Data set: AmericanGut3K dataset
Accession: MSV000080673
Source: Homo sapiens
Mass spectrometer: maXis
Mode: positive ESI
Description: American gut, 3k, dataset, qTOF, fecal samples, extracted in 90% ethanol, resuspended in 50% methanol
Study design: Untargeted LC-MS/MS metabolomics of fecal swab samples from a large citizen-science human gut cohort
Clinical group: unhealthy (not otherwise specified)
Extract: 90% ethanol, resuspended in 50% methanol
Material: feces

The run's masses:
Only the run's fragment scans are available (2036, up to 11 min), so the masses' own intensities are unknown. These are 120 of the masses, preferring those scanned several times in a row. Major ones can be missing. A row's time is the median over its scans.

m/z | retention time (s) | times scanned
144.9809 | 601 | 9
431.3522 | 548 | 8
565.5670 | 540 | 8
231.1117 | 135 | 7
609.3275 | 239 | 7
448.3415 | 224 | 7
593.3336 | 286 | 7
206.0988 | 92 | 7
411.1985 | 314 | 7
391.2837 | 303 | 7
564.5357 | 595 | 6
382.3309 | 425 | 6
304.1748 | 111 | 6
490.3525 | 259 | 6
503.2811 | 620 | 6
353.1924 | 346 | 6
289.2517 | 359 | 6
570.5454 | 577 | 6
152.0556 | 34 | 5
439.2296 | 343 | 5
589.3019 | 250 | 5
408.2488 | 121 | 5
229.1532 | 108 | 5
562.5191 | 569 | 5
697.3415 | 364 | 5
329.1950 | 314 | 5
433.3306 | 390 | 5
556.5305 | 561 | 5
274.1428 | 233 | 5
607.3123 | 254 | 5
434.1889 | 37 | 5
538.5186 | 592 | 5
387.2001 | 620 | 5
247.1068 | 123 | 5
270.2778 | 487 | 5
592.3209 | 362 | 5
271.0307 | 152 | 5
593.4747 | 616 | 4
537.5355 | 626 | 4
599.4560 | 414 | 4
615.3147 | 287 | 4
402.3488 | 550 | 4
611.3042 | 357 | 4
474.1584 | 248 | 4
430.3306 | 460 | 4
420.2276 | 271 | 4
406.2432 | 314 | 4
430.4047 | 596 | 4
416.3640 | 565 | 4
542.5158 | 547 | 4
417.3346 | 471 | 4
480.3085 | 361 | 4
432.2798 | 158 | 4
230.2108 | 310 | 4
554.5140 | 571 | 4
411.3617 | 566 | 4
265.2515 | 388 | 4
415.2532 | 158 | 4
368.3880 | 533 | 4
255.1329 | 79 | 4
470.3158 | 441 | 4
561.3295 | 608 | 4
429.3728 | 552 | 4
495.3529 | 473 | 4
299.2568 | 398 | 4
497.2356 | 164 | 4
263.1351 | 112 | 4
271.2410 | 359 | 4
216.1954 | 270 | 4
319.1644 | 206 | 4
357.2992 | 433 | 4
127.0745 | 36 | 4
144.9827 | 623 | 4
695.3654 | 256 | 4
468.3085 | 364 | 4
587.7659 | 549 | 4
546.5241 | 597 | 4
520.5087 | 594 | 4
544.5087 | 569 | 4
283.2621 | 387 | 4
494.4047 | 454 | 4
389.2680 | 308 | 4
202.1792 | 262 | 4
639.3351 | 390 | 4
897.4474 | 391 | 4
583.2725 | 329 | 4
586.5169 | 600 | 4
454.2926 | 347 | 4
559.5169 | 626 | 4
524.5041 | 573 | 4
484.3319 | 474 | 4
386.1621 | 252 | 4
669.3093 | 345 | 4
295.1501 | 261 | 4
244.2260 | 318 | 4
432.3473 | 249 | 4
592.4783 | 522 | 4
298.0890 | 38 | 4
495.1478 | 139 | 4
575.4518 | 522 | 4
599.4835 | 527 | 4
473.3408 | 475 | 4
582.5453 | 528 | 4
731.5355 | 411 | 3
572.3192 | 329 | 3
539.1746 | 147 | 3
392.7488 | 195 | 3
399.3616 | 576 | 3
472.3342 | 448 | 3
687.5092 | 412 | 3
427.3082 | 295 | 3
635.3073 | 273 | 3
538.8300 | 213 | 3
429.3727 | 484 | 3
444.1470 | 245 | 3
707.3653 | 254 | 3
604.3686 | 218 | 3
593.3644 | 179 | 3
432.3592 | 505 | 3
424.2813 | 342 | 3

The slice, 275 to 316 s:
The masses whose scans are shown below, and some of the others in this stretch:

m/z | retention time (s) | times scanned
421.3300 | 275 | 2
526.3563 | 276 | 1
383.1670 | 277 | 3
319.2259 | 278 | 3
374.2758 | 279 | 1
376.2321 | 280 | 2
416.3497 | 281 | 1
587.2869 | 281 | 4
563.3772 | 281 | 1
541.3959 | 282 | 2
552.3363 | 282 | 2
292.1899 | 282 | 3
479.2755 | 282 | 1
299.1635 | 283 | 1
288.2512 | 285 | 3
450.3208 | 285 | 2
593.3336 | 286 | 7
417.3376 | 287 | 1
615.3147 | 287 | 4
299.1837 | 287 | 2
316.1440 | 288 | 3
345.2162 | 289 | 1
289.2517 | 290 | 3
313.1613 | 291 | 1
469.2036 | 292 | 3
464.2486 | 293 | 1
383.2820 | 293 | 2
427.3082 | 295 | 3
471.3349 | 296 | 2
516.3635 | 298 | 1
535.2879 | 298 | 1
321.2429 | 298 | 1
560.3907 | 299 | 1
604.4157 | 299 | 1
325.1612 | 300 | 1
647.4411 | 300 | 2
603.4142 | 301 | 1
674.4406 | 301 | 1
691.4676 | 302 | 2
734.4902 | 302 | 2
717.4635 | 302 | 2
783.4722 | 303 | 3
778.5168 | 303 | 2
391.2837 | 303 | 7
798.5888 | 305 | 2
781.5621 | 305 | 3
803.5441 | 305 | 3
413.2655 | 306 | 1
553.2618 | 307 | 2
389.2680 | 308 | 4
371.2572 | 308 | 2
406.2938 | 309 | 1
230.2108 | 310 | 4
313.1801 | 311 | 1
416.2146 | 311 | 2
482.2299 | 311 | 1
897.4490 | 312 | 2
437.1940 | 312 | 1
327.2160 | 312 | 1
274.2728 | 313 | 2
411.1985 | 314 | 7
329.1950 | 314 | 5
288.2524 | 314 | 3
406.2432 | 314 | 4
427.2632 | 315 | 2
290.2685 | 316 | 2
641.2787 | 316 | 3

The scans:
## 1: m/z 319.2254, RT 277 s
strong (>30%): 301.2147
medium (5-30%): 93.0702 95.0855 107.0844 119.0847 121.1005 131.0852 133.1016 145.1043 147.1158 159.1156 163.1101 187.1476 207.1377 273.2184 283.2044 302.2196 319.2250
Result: The ion is C20H31O3+.
Peak formulas, by exact mass:
  m/z 319.2250 C20H31O3+ precursor
  m/z 301.2147 C20H29O2+ (H2O lost)
  m/z 283.2044 C20H27O+ (2 H2O lost)
  m/z 273.2184 C19H29O+ (CH2O2 lost)
  m/z 207.1377 C13H19O2+
  m/z 187.1476 C14H19+
  m/z 163.1101 C11H15O+
  m/z 159.1156 C12H15+
  m/z 147.1158 C11H15+
  m/z 133.1016 C10H13+
  m/z 131.0852 C10H11+
  m/z 121.1005 C9H13+
  m/z 119.0847 C9H11+
  m/z 107.0844 C8H11+
  m/z 95.0855 C7H11+
  m/z 93.0702 C7H9+

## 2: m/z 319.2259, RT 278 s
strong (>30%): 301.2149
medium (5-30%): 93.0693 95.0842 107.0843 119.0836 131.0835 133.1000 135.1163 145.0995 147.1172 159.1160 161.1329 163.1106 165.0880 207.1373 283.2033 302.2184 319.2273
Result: The ion is C20H31O3+.
Peak formulas, by exact mass:
  m/z 319.2273 C20H31O3+ precursor
  m/z 301.2149 C20H29O2+ (H2O lost)
  m/z 283.2033 C20H27O+ (2 H2O lost)
  m/z 207.1373 C13H19O2+
  m/z 163.1106 C11H15O+
  m/z 159.1160 C12H15+
  m/z 147.1172 C11H15+
  m/z 145.0995 C11H13+
  m/z 135.1163 C10H15+
  m/z 133.1000 C10H13+
  m/z 107.0843 C8H11+
  m/z 95.0842 C7H11+
  m/z 93.0693 C7H9+

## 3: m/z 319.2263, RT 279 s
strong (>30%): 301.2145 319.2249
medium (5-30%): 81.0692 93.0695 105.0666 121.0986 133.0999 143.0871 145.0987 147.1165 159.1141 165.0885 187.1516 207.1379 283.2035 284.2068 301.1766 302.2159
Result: The ion is C20H31O3+.
Peak formulas, by exact mass:
  m/z 319.2249 C20H31O3+ precursor
  m/z 301.2145 C20H29O2+ (H2O lost)
  m/z 283.2035 C20H27O+ (2 H2O lost)
  m/z 207.1379 C13H19O2+
  m/z 147.1165 C11H15+
  m/z 133.0999 C10H13+
  m/z 93.0695 C7H9+
  m/z 81.0692 C6H9+

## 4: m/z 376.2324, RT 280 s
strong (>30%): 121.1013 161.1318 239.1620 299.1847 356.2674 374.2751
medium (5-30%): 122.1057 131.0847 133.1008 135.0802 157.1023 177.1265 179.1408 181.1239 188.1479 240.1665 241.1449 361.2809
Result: Ion formula probably C18H34NO7+.
Peak formulas, by exact mass:
  m/z 299.1847 C16H27O5+ (C2H7NO2 lost)
  m/z 241.1449 C16H19NO+•
  m/z 239.1620 C14H23O3+
  m/z 177.1265 C12H17O+
  m/z 161.1318 C12H17+
  m/z 135.0802 C9H11O+
  m/z 133.1008 C10H13+
  m/z 131.0847 C10H11+
  m/z 121.1013 C9H13+

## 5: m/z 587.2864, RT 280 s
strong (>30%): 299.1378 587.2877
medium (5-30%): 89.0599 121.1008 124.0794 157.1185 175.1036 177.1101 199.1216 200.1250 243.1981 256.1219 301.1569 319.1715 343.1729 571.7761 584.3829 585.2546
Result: Ion formula probably C33H39N4O6+.
Peak formulas, by exact mass:
  m/z 587.2877 C33H39N4O6+ precursor
  m/z 343.1729 C18H23N4O3+
  m/z 301.1569 C22H21O+
  m/z 299.1378 C17H19N2O3+
  m/z 199.1216 C13H15N2+
  m/z 121.1008 C9H13+

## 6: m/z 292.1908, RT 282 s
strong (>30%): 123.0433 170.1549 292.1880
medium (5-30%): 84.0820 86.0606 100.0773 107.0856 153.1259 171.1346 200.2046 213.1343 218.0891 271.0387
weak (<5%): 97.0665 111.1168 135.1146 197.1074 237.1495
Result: The ion is C17H26NO3+. A better scan would help confirm this.
Peak formulas, by exact mass:
  m/z 292.1880 C17H26NO3+ precursor
  m/z 153.1259 C10H17O+
  m/z 123.0433 C7H7O2+
  m/z 111.1168 C8H15+
  m/z 107.0856 C8H11+
  m/z 86.0606 C4H8NO+

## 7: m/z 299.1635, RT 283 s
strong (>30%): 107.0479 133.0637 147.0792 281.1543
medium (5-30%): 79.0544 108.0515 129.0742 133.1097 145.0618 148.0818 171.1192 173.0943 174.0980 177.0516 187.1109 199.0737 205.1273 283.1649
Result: The ion is C19H23O3+.
Peak formulas, by exact mass:
  m/z 199.0737 C13H11O2+
  m/z 187.1109 C13H15O+
  m/z 173.0943 C12H13O+
  m/z 147.0792 C10H11O+
  m/z 133.0637 C9H9O+
  m/z 107.0479 C7H7O+
  m/z 79.0544 C6H7+

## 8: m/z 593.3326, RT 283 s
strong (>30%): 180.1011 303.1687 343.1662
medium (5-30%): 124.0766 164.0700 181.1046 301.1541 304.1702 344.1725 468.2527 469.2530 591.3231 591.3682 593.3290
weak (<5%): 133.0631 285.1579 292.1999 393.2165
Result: Likely formula C33H44N4O6 ([M+H]+, ion C33H45N4O6+).
Peak formulas, by exact mass:
  m/z 593.3290 C33H45N4O6+ precursor
  m/z 469.2530 C28H37O6+
  m/z 468.2527 C31H34NO3+
  m/z 393.2165 C24H29N2O3+
  m/z 303.1687 C17H23N2O3+
  m/z 301.1541 C17H21N2O3+
  m/z 292.1999 C16H26N3O2+
  m/z 180.1011 C10H14NO2+
  m/z 164.0700 C9H10NO2+
Structure candidates for C33H44N4O6 [M+H]+, most likely first:
  47% Urobilinogen, CCC1=C(C)C(Cc2[nH]c(Cc3[nH]c(CC4NC(=O)C(C)=C4CC)c(C)c3CCC(=O)O)c(CCC(=O)O)c2C)NC1=O
  14% CCC1=C(C)C(Cc2[nH]c(Cc3[nH]c(CC4NC(=O)C(CC)=C4C)c(C)c3CCC(=O)O)c(CCC(=O)O)c2C)NC1=O
  39% none of these

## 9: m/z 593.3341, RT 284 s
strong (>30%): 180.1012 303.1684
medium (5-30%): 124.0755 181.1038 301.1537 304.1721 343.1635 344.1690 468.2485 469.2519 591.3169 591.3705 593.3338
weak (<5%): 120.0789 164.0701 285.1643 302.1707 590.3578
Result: Likely formula C33H44N4O6 ([M+H]+, ion C33H45N4O6+).
Peak formulas, by exact mass:
  m/z 593.3338 C33H45N4O6+ precursor
  m/z 343.1635 C19H23N2O4+
  m/z 303.1684 C17H23N2O3+
  m/z 301.1537 C17H21N2O3+
  m/z 180.1012 C10H14NO2+
  m/z 164.0701 C9H10NO2+
  m/z 124.0755 C7H10NO+
Structure candidates for C33H44N4O6 [M+H]+, most likely first:
  47% Urobilinogen, CCC1=C(C)C(Cc2[nH]c(Cc3[nH]c(CC4NC(=O)C(C)=C4CC)c(C)c3CCC(=O)O)c(CCC(=O)O)c2C)NC1=O
  14% CCC1=C(C)C(Cc2[nH]c(Cc3[nH]c(CC4NC(=O)C(CC)=C4C)c(C)c3CCC(=O)O)c(CCC(=O)O)c2C)NC1=O
  39% none of these

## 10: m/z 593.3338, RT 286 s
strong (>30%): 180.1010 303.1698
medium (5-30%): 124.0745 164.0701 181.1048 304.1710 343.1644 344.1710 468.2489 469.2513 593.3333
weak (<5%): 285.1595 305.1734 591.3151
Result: Likely formula C33H44N4O6 ([M+H]+, ion C33H45N4O6+). Class: Tetrapyrroles and derivatives.
Peak formulas, by exact mass:
  m/z 593.3333 C33H45N4O6+ precursor
  m/z 344.1710 C19H24N2O4+•
  m/z 343.1644 C19H23N2O4+
  m/z 303.1698 C17H23N2O3+
  m/z 180.1010 C10H14NO2+
  m/z 164.0701 C9H10NO2+
  m/z 124.0745 C7H10NO+
Structure candidates for C33H44N4O6 [M+H]+, most likely first:
  47% Urobilinogen, CCC1=C(C)C(Cc2[nH]c(Cc3[nH]c(CC4NC(=O)C(C)=C4CC)c(C)c3CCC(=O)O)c(CCC(=O)O)c2C)NC1=O
  14% CCC1=C(C)C(Cc2[nH]c(Cc3[nH]c(CC4NC(=O)C(CC)=C4C)c(C)c3CCC(=O)O)c(CCC(=O)O)c2C)NC1=O
  39% none of these

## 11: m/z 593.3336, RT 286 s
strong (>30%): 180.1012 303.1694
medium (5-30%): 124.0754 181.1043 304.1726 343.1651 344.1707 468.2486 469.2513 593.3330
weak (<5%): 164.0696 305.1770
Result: Likely formula C33H44N4O6 ([M+H]+, ion C33H45N4O6+).
Peak formulas, by exact mass:
  m/z 593.3330 C33H45N4O6+ precursor
  m/z 303.1694 C17H23N2O3+
  m/z 180.1012 C10H14NO2+
  m/z 164.0696 C9H10NO2+
  m/z 124.0754 C7H10NO+
Structure candidates for C33H44N4O6 [M+H]+, most likely first:
  47% Urobilinogen, CCC1=C(C)C(Cc2[nH]c(Cc3[nH]c(CC4NC(=O)C(C)=C4CC)c(C)c3CCC(=O)O)c(CCC(=O)O)c2C)NC1=O
  14% CCC1=C(C)C(Cc2[nH]c(Cc3[nH]c(CC4NC(=O)C(CC)=C4C)c(C)c3CCC(=O)O)c(CCC(=O)O)c2C)NC1=O
  39% none of these

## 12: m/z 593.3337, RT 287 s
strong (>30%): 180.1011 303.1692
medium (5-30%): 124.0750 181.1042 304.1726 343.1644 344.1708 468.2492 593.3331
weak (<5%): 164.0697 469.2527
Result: Likely formula C33H44N4O6 ([M+H]+, ion C33H45N4O6+).
Peak formulas, by exact mass:
  m/z 593.3331 C33H45N4O6+ precursor
  m/z 343.1644 C19H23N2O4+
  m/z 303.1692 C17H23N2O3+
  m/z 180.1011 C10H14NO2+
  m/z 164.0697 C9H10NO2+
  m/z 124.0750 C7H10NO+
Structure candidates for C33H44N4O6 [M+H]+, most likely first:
  47% Urobilinogen, CCC1=C(C)C(Cc2[nH]c(Cc3[nH]c(CC4NC(=O)C(C)=C4CC)c(C)c3CCC(=O)O)c(CCC(=O)O)c2C)NC1=O
  14% CCC1=C(C)C(Cc2[nH]c(Cc3[nH]c(CC4NC(=O)C(CC)=C4C)c(C)c3CCC(=O)O)c(CCC(=O)O)c2C)NC1=O
  39% none of these

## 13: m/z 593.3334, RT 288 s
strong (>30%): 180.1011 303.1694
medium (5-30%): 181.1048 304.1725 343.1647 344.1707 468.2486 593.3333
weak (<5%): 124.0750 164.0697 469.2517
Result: Likely formula C33H44N4O6 ([M+H]+, ion C33H45N4O6+).
Peak formulas, by exact mass:
  m/z 593.3333 C33H45N4O6+ precursor
  m/z 343.1647 C19H23N2O4+
  m/z 303.1694 C17H23N2O3+
  m/z 180.1011 C10H14NO2+
  m/z 124.0750 C7H10NO+
Structure candidates for C33H44N4O6 [M+H]+, most likely first:
  47% Urobilinogen, CCC1=C(C)C(Cc2[nH]c(Cc3[nH]c(CC4NC(=O)C(C)=C4CC)c(C)c3CCC(=O)O)c(CCC(=O)O)c2C)NC1=O
  14% CCC1=C(C)C(Cc2[nH]c(Cc3[nH]c(CC4NC(=O)C(CC)=C4C)c(C)c3CCC(=O)O)c(CCC(=O)O)c2C)NC1=O
  39% none of these

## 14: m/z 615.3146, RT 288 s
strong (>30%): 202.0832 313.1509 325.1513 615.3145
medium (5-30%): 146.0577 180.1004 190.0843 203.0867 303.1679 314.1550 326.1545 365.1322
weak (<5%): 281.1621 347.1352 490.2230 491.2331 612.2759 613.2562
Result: Comes out with scan 8, and the two masses fit one molecule, C33H44N4O6, as [M+H]+ there and [M+Na]+ here. [M+Na]+ of C33H44N4O6; best candidate, uncertain: Urobilinogen, CCC1=C(C)C(Cc2[nH]c(Cc3[nH]c(CC4NC(=O)C(C)=C4CC)c(C)c3CCC(=O)O)c(CCC(=O)O)c2C)NC1=O.
Peak formulas, by exact mass:
  m/z 615.3145 C33H44N4NaO6+ precursor
  m/z 491.2331 C32H31N2O3+
  m/z 490.2230 C29H32NO6+
  m/z 202.0832 C10H13NNaO2+
  m/z 190.0843 C11H12NO2+
  m/z 180.1004 C10H14NO2+
  m/z 146.0577 C7H9NNaO+
Structure candidates for C33H44N4O6 [M+Na]+, most likely first:
  65% Urobilinogen, CCC1=C(C)C(Cc2[nH]c(Cc3[nH]c(CC4NC(=O)C(C)=C4CC)c(C)c3CCC(=O)O)c(CCC(=O)O)c2C)NC1=O
  9% CCC1=C(C)C(Cc2[nH]c(Cc3[nH]c(CC4NC(=O)C(CC)=C4C)c(C)c3CCC(=O)O)c(CCC(=O)O)c2C)NC1=O
  26% none of these

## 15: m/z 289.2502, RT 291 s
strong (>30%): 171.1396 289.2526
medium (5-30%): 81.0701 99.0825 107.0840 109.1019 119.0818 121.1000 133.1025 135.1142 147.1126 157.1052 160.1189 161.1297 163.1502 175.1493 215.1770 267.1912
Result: The ion is C20H33O+. A better scan would help confirm this.

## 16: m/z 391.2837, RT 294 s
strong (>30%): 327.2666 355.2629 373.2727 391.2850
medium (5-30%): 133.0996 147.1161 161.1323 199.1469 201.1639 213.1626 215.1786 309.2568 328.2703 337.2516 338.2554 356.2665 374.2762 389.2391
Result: Level 3: C24H38O4 | [M+H]+ | 12-Ketolithocholic acid or isomer | CC(CCC(=O)O)C1CCC2C3CCC4CC(O)CCC4(C)C3CC(=O)C12C.
Peak formulas, by exact mass:
  m/z 391.2850 C24H39O4+ precursor
  m/z 373.2727 C24H37O3+ (H2O lost)
  m/z 355.2629 C24H35O2+ (2 H2O lost)
  m/z 337.2516 C24H33O+ (3 H2O lost)
  m/z 327.2666 C23H35O+ (CH2O2 + H2O lost)
  m/z 309.2568 C23H33+
  m/z 215.1786 C16H23+
  m/z 213.1626 C16H21+
  m/z 201.1639 C15H21+
  m/z 199.1469 C15H19+
  m/z 161.1323 C12H17+
  m/z 147.1161 C11H15+
  m/z 133.0996 C10H13+

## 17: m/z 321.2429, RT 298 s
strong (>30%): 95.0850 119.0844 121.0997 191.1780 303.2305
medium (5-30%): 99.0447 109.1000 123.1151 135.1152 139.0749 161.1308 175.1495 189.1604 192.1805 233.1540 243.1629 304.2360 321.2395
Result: The ion is C20H33O3+.
Peak formulas, by exact mass:
  m/z 321.2395 C20H33O3+ precursor
  m/z 303.2305 C20H31O2+ (H2O lost)
  m/z 233.1540 C15H21O2+ (C5H12O lost)
  m/z 191.1780 C14H23+
  m/z 161.1308 C12H17+
  m/z 139.0749 C8H11O2+
  m/z 135.1152 C10H15+
  m/z 123.1151 C9H15+
  m/z 121.0997 C9H13+
  m/z 119.0844 C9H11+
  m/z 109.1000 C8H13+
  m/z 95.0850 C7H11+

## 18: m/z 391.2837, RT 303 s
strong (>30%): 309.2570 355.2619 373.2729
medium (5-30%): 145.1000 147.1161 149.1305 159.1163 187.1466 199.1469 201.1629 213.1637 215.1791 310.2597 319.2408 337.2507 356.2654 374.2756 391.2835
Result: Tentative: 12-Ketolithocholic acid (C24H38O4, [M+H]+), CC(CCC(=O)O)C1CCC2C3CCC4CC(O)CCC4(C)C3CC(=O)C12C, or a close isomer.
Peak formulas, by exact mass:
  m/z 391.2835 C24H39O4+ precursor
  m/z 373.2729 C24H37O3+ (H2O lost)
  m/z 355.2619 C24H35O2+ (2 H2O lost)
  m/z 337.2507 C24H33O+ (3 H2O lost)
  m/z 319.2408 C24H31+
  m/z 309.2570 C23H33+
  m/z 215.1791 C16H23+
  m/z 213.1637 C16H21+
  m/z 201.1629 C15H21+
  m/z 199.1469 C15H19+
  m/z 187.1466 C14H19+
  m/z 159.1163 C12H15+
  m/z 147.1161 C11H15+
  m/z 145.1000 C11H13+

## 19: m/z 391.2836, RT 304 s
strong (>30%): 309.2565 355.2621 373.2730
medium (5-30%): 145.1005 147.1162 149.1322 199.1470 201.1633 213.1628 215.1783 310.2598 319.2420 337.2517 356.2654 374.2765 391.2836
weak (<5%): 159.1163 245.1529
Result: 12-Ketolithocholic acid, C24H38O4, [M+H]+, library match (level 2). SMILES C1(O)CCC2(C)C(CCC3C2CC(=O)C2(C)C(C(C)CCC(=O)O)CCC32)C1 No standard was run, so an isomer is possible.
Peak formulas, by exact mass:
  m/z 391.2836 C24H39O4+ precursor
  m/z 373.2730 C24H37O3+ (H2O lost)
  m/z 355.2621 C24H35O2+ (2 H2O lost)
  m/z 337.2517 C24H33O+ (3 H2O lost)
  m/z 319.2420 C24H31+
  m/z 309.2565 C23H33+
  m/z 245.1529 C16H21O2+
  m/z 215.1783 C16H23+
  m/z 213.1628 C16H21+
  m/z 201.1633 C15H21+
  m/z 199.1470 C15H19+
  m/z 149.1322 C11H17+
  m/z 145.1005 C11H13+

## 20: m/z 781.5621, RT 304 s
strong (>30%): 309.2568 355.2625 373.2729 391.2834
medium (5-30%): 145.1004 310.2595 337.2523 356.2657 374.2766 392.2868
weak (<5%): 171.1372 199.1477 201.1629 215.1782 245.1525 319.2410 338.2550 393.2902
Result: Comes out with scan 19, and together they fit one molecule, C24H38O4, as [M+H]+ there and [2M+H]+ here. That would make the ion C48H77O8+.
Peak formulas, by exact mass:
  m/z 391.2834 C24H39O4+
  m/z 373.2729 C24H37O3+
  m/z 355.2625 C24H35O2+
  m/z 337.2523 C24H33O+
  m/z 309.2568 C23H33+
  m/z 215.1782 C16H23+
  m/z 199.1477 C15H19+
  m/z 145.1004 C11H13+

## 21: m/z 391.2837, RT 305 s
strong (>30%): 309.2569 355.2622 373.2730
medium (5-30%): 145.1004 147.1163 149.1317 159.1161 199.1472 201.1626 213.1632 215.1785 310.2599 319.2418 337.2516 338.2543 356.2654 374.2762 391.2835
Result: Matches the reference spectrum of 12-Ketolithocholic acid. Formula C24H38O4, ion [M+H]+, structure CC(CCC(=O)O)C1CCC2C3CCC4CC(O)CCC4(C)C3CC(=O)C12C.
Peak formulas, by exact mass:
  m/z 391.2835 C24H39O4+ precursor
  m/z 373.2730 C24H37O3+ (H2O lost)
  m/z 355.2622 C24H35O2+ (2 H2O lost)
  m/z 337.2516 C24H33O+ (3 H2O lost)
  m/z 319.2418 C24H31+
  m/z 309.2569 C23H33+
  m/z 215.1785 C16H23+
  m/z 213.1632 C16H21+
  m/z 201.1626 C15H21+
  m/z 199.1472 C15H19+
  m/z 149.1317 C11H17+
  m/z 145.1004 C11H13+

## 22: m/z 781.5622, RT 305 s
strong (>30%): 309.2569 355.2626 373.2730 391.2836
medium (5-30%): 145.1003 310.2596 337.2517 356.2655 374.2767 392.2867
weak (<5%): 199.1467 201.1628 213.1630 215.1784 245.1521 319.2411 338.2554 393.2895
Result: Appears at about the same time as scan 19, and the two masses fit one molecule, C24H38O4, as [M+H]+ there and [2M+H]+ here. So this ion is probably C48H77O8+.
Peak formulas, by exact mass:
  m/z 391.2836 C24H39O4+
  m/z 373.2730 C24H37O3+
  m/z 355.2626 C24H35O2+
  m/z 337.2517 C24H33O+
  m/z 309.2569 C23H33+
  m/z 215.1784 C16H23+
  m/z 145.1003 C11H13+

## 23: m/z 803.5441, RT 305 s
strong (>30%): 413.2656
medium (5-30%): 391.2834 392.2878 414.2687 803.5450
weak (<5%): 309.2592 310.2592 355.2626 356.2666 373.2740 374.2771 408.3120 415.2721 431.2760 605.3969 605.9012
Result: Comes out with scan 19, and together they fit one molecule, C24H38O4, as [M+H]+ there and [2M+Na]+ here. The ion is then C48H76NaO8+.
Peak formulas, by exact mass:
  m/z 803.5450 C48H76NaO8+ precursor
  m/z 391.2834 C24H39O4+

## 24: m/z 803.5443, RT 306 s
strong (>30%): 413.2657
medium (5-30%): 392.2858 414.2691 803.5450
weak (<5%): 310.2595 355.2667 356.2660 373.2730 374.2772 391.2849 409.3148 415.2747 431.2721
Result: Comes out with scan 19, and the two masses fit one molecule, C24H38O4, as [M+H]+ there and [2M+Na]+ here. That would make the ion C48H76NaO8+.
Peak formulas, by exact mass:
  m/z 803.5450 C48H76NaO8+ precursor
  m/z 391.2849 C24H39O4+

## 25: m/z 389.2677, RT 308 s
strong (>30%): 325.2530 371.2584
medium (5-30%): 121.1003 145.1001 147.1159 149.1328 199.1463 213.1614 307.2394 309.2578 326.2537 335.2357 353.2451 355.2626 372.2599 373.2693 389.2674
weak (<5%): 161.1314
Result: The ion is C24H37O4+.
Peak formulas, by exact mass:
  m/z 389.2674 C24H37O4+ precursor
  m/z 371.2584 C24H35O3+ (H2O lost)
  m/z 353.2451 C24H33O2+ (2 H2O lost)
  m/z 335.2357 C24H31O+ (3 H2O lost)
  m/z 325.2530 C23H33O+ (CH2O2 + H2O lost)
  m/z 309.2578 C23H33+ (CH4O4 lost)
  m/z 307.2394 C23H31+
  m/z 213.1614 C16H21+
  m/z 199.1463 C15H19+
  m/z 161.1314 C12H17+
  m/z 149.1328 C11H17+
  m/z 147.1159 C11H15+
  m/z 145.1001 C11H13+
  m/z 121.1003 C9H13+

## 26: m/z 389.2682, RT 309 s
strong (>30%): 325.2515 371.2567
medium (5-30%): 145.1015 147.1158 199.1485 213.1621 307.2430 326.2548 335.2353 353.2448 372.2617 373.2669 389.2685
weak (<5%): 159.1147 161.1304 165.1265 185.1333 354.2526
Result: The ion is C24H37O4+.
Peak formulas, by exact mass:
  m/z 389.2685 C24H37O4+ precursor
  m/z 371.2567 C24H35O3+ (H2O lost)
  m/z 353.2448 C24H33O2+ (2 H2O lost)
  m/z 335.2353 C24H31O+ (3 H2O lost)
  m/z 325.2515 C23H33O+ (CH2O2 + H2O lost)
  m/z 213.1621 C16H21+
  m/z 199.1485 C15H19+
  m/z 165.1265 C11H17O+
  m/z 147.1158 C11H15+
  m/z 145.1015 C11H13+

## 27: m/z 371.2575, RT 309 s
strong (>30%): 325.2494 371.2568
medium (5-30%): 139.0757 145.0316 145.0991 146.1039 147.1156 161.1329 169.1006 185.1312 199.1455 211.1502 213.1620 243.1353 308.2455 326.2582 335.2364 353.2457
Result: The ion is C24H35O3+.
Peak formulas, by exact mass:
  m/z 371.2568 C24H35O3+ precursor
  m/z 353.2457 C24H33O2+ (H2O lost)
  m/z 335.2364 C24H31O+ (2 H2O lost)
  m/z 326.2582 C23H34O+•
  m/z 325.2494 C23H33O+ (CH2O2 lost)
  m/z 243.1353 C16H19O2+
  m/z 213.1620 C16H21+
  m/z 185.1312 C14H17+
  m/z 169.1006 C13H13+
  m/z 147.1156 C11H15+
  m/z 139.0757 C8H11O2+
Structure candidates for C24H34O3 [M+H]+, most likely first:
  10% CC(CCC(=O)O)C1CCC2C3C=CC4C=CCCC4(C)C3CC(=O)C12C (in silico)
  4% 3-Oxo-5beta-chola-8(14),11-dien-24-oic Acid, CC(CCC(=O)O)C1CCC2=C3CCC4CC(=O)CCC4(C)C3C=CC21C
  86% none of these

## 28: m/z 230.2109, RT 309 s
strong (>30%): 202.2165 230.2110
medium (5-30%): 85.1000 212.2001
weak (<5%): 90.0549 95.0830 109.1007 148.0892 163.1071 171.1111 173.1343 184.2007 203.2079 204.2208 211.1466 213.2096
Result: Likely formula C13H27NO2 ([M+H]+, ion C13H28NO2+).
Peak formulas, by exact mass:
  m/z 230.2110 C13H28NO2+ precursor
  m/z 212.2001 C13H26NO+ (H2O lost)
  m/z 202.2165 C12H28NO+ (CO lost)
  m/z 109.1007 C8H13+
  m/z 85.1000 C6H13+

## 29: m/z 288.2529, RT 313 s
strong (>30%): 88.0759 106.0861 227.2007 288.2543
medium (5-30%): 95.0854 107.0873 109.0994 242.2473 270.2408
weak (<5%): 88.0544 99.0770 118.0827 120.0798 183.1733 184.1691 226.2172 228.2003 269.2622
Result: Tentative: Lauryl diethanolamide (C16H33NO3, [M+H]+), CCCCCCCCCCCC(=O)N(CCO)CCO, or a close isomer. Chain, branch and double-bond positions are not determined.
Peak formulas, by exact mass:
  m/z 288.2543 C16H34NO3+ precursor
  m/z 270.2408 C16H32NO2+ (H2O lost)
  m/z 227.2007 C14H27O2+ (C2H7NO lost)
  m/z 106.0861 C4H12NO2+
  m/z 95.0854 C7H11+
  m/z 88.0759 C4H10NO+

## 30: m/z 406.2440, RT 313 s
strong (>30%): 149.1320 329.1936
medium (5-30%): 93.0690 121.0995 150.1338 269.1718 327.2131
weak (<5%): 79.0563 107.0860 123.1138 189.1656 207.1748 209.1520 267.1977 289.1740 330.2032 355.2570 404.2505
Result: Likely formula C19H32O8 ([M+NH4]+, ion C19H36NO8+).
Peak formulas, by exact mass:
  m/z 329.1936 C17H29O6+ (C2H7NO2 lost)
  m/z 327.2131 C18H31O5+ (CH5NO3 lost)
  m/z 269.1718 C15H25O4+
  m/z 209.1520 C13H21O2+
  m/z 149.1320 C11H17+
  m/z 121.0995 C9H13+
  m/z 107.0860 C8H11+
  m/z 93.0690 C7H9+

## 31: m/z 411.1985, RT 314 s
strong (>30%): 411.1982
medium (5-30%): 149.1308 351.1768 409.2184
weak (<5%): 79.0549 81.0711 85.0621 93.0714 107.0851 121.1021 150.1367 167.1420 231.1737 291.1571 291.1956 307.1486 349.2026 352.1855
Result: Appears at about the same time as scan 30, and together they fit one molecule, C19H32O8, as [M+NH4]+ there and [M+Na]+ here. So this ion is probably C19H32NaO8+.
Peak formulas, by exact mass:
  m/z 411.1982 C19H32NaO8+ precursor
  m/z 351.1768 C17H28NaO6+ (C2H4O2 lost)
  m/z 307.1486 C15H24NaO5+
  m/z 291.1956 C18H27O3+
  m/z 231.1737 C16H23O+
  m/z 167.1420 C11H19O+
  m/z 149.1308 C11H17+
  m/z 107.0851 C8H11+
  m/z 79.0549 C6H7+

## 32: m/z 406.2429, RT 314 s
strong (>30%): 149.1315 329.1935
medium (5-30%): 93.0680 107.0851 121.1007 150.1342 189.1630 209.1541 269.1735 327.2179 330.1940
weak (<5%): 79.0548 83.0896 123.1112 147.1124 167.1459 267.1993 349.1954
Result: Likely formula C19H32O8 ([M+NH4]+, ion C19H36NO8+). Class: Carboxylic acids and derivatives.
Peak formulas, by exact mass:
  m/z 329.1935 C17H29O6+ (C2H7NO2 lost)
  m/z 269.1735 C15H25O4+
  m/z 189.1630 C14H21+
  m/z 149.1315 C11H17+
  m/z 121.1007 C9H13+
  m/z 107.0851 C8H11+
  m/z 79.0548 C6H7+

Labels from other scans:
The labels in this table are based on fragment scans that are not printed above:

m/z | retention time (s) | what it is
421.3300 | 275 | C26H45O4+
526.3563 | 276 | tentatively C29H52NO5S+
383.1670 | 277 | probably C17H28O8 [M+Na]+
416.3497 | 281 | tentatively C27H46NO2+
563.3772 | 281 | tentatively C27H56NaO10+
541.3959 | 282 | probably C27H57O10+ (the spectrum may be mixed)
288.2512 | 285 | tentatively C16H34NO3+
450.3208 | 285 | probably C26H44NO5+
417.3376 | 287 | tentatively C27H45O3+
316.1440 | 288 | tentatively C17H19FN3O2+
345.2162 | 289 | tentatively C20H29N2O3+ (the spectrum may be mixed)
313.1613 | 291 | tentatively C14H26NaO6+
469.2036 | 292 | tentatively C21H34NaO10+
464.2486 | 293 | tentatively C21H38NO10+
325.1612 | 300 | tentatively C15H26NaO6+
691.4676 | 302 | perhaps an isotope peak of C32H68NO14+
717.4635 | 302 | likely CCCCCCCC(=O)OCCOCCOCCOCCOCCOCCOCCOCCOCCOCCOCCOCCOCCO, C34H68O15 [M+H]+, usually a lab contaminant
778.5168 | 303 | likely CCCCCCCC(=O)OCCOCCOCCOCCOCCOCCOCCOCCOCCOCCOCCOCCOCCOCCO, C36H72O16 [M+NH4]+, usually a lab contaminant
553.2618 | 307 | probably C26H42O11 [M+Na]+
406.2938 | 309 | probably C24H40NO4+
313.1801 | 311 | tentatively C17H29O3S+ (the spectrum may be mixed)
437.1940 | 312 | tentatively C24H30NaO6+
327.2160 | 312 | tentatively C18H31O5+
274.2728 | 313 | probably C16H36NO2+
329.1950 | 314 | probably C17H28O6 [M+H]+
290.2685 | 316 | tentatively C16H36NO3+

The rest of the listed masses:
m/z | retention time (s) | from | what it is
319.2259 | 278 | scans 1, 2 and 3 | C20H31O3+
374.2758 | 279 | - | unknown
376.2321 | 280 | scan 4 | tentatively C18H34NO7+
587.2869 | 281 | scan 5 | tentatively C33H39N4O6+
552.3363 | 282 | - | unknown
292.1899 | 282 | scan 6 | probably C17H26NO3+
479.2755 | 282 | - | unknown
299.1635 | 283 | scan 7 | C19H23O3+
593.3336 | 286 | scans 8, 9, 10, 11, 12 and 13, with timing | probably [M+H]+ of the molecule that gives 615.3147 (tentatively Urobilinogen)
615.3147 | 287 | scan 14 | tentatively Urobilinogen, C33H44N4O6 [M+Na]+
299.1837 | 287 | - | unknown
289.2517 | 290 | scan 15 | probably C20H33O+
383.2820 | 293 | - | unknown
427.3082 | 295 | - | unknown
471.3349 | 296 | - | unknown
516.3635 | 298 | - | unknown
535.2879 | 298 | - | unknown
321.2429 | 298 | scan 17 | C20H33O3+
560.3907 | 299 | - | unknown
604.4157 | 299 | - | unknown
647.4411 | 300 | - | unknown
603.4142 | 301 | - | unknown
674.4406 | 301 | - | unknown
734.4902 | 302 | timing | probably [M+NH4]+ of the molecule that gives 717.4635 (C34H68O15), usually a lab contaminant
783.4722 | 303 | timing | probably [M+Na]+ of the molecule that gives 778.5168 (C36H72O16), usually a lab contaminant
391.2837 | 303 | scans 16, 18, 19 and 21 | putatively 12-Ketolithocholic acid, C24H38O4 [M+H]+
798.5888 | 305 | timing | probably [2M+NH4]+ of the molecule that gives 391.2837 (putatively 12-Ketolithocholic acid)
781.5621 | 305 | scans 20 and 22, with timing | probably [2M+H]+ of the molecule that gives 391.2837 (putatively 12-Ketolithocholic acid)
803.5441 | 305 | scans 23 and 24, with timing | probably [2M+Na]+ of the molecule that gives 391.2837 (putatively 12-Ketolithocholic acid)
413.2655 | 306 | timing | probably [M+Na]+ of the molecule that gives 391.2837 (putatively 12-Ketolithocholic acid)
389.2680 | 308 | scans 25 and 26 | C24H37O4+
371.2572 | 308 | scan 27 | C24H35O3+
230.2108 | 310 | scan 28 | probably C13H27NO2 [M+H]+
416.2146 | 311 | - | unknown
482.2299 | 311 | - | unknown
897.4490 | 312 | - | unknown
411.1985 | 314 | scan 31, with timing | probably [M+Na]+ of the molecule that gives 406.2432 (C19H32O8)
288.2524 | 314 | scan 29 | tentatively Lauryl diethanolamide or an isomer, C16H33NO3 [M+H]+, usually a lab contaminant
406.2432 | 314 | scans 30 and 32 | probably C19H32O8 [M+NH4]+
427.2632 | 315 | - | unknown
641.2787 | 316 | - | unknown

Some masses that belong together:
- At 287 s, 2 masses probably come from one molecule, tentatively Urobilinogen (C33H44N4O6): 615.3147 [M+Na]+ and 593.3336 [M+H]+.
- At 302 s, 2 masses probably come from one molecule, likely CCCCCCCC(=O)OCCOCCOCCOCCOCCOCCOCCOCCOCCOCCOCCOCCOCCO (C34H68O15), usually a lab contaminant: 717.4635 [M+H]+ and 734.4902 [M+NH4]+.
- At 303 s, 2 masses probably come from one molecule, likely CCCCCCCC(=O)OCCOCCOCCOCCOCCOCCOCCOCCOCCOCCOCCOCCOCCOCCO (C36H72O16), usually a lab contaminant: 778.5168 [M+NH4]+ and 783.4722 [M+Na]+.
- At 303 s, 5 masses probably come from one molecule, putatively 12-Ketolithocholic acid (C24H38O4): 391.2837 [M+H]+, 413.2655 [M+Na]+, 781.5621 [2M+H]+, 803.5441 [2M+Na]+ and 798.5888 [2M+NH4]+.
- At 314 s, 2 masses probably come from one molecule, C19H32O8: 406.2432 [M+NH4]+ and 411.1985 [M+Na]+.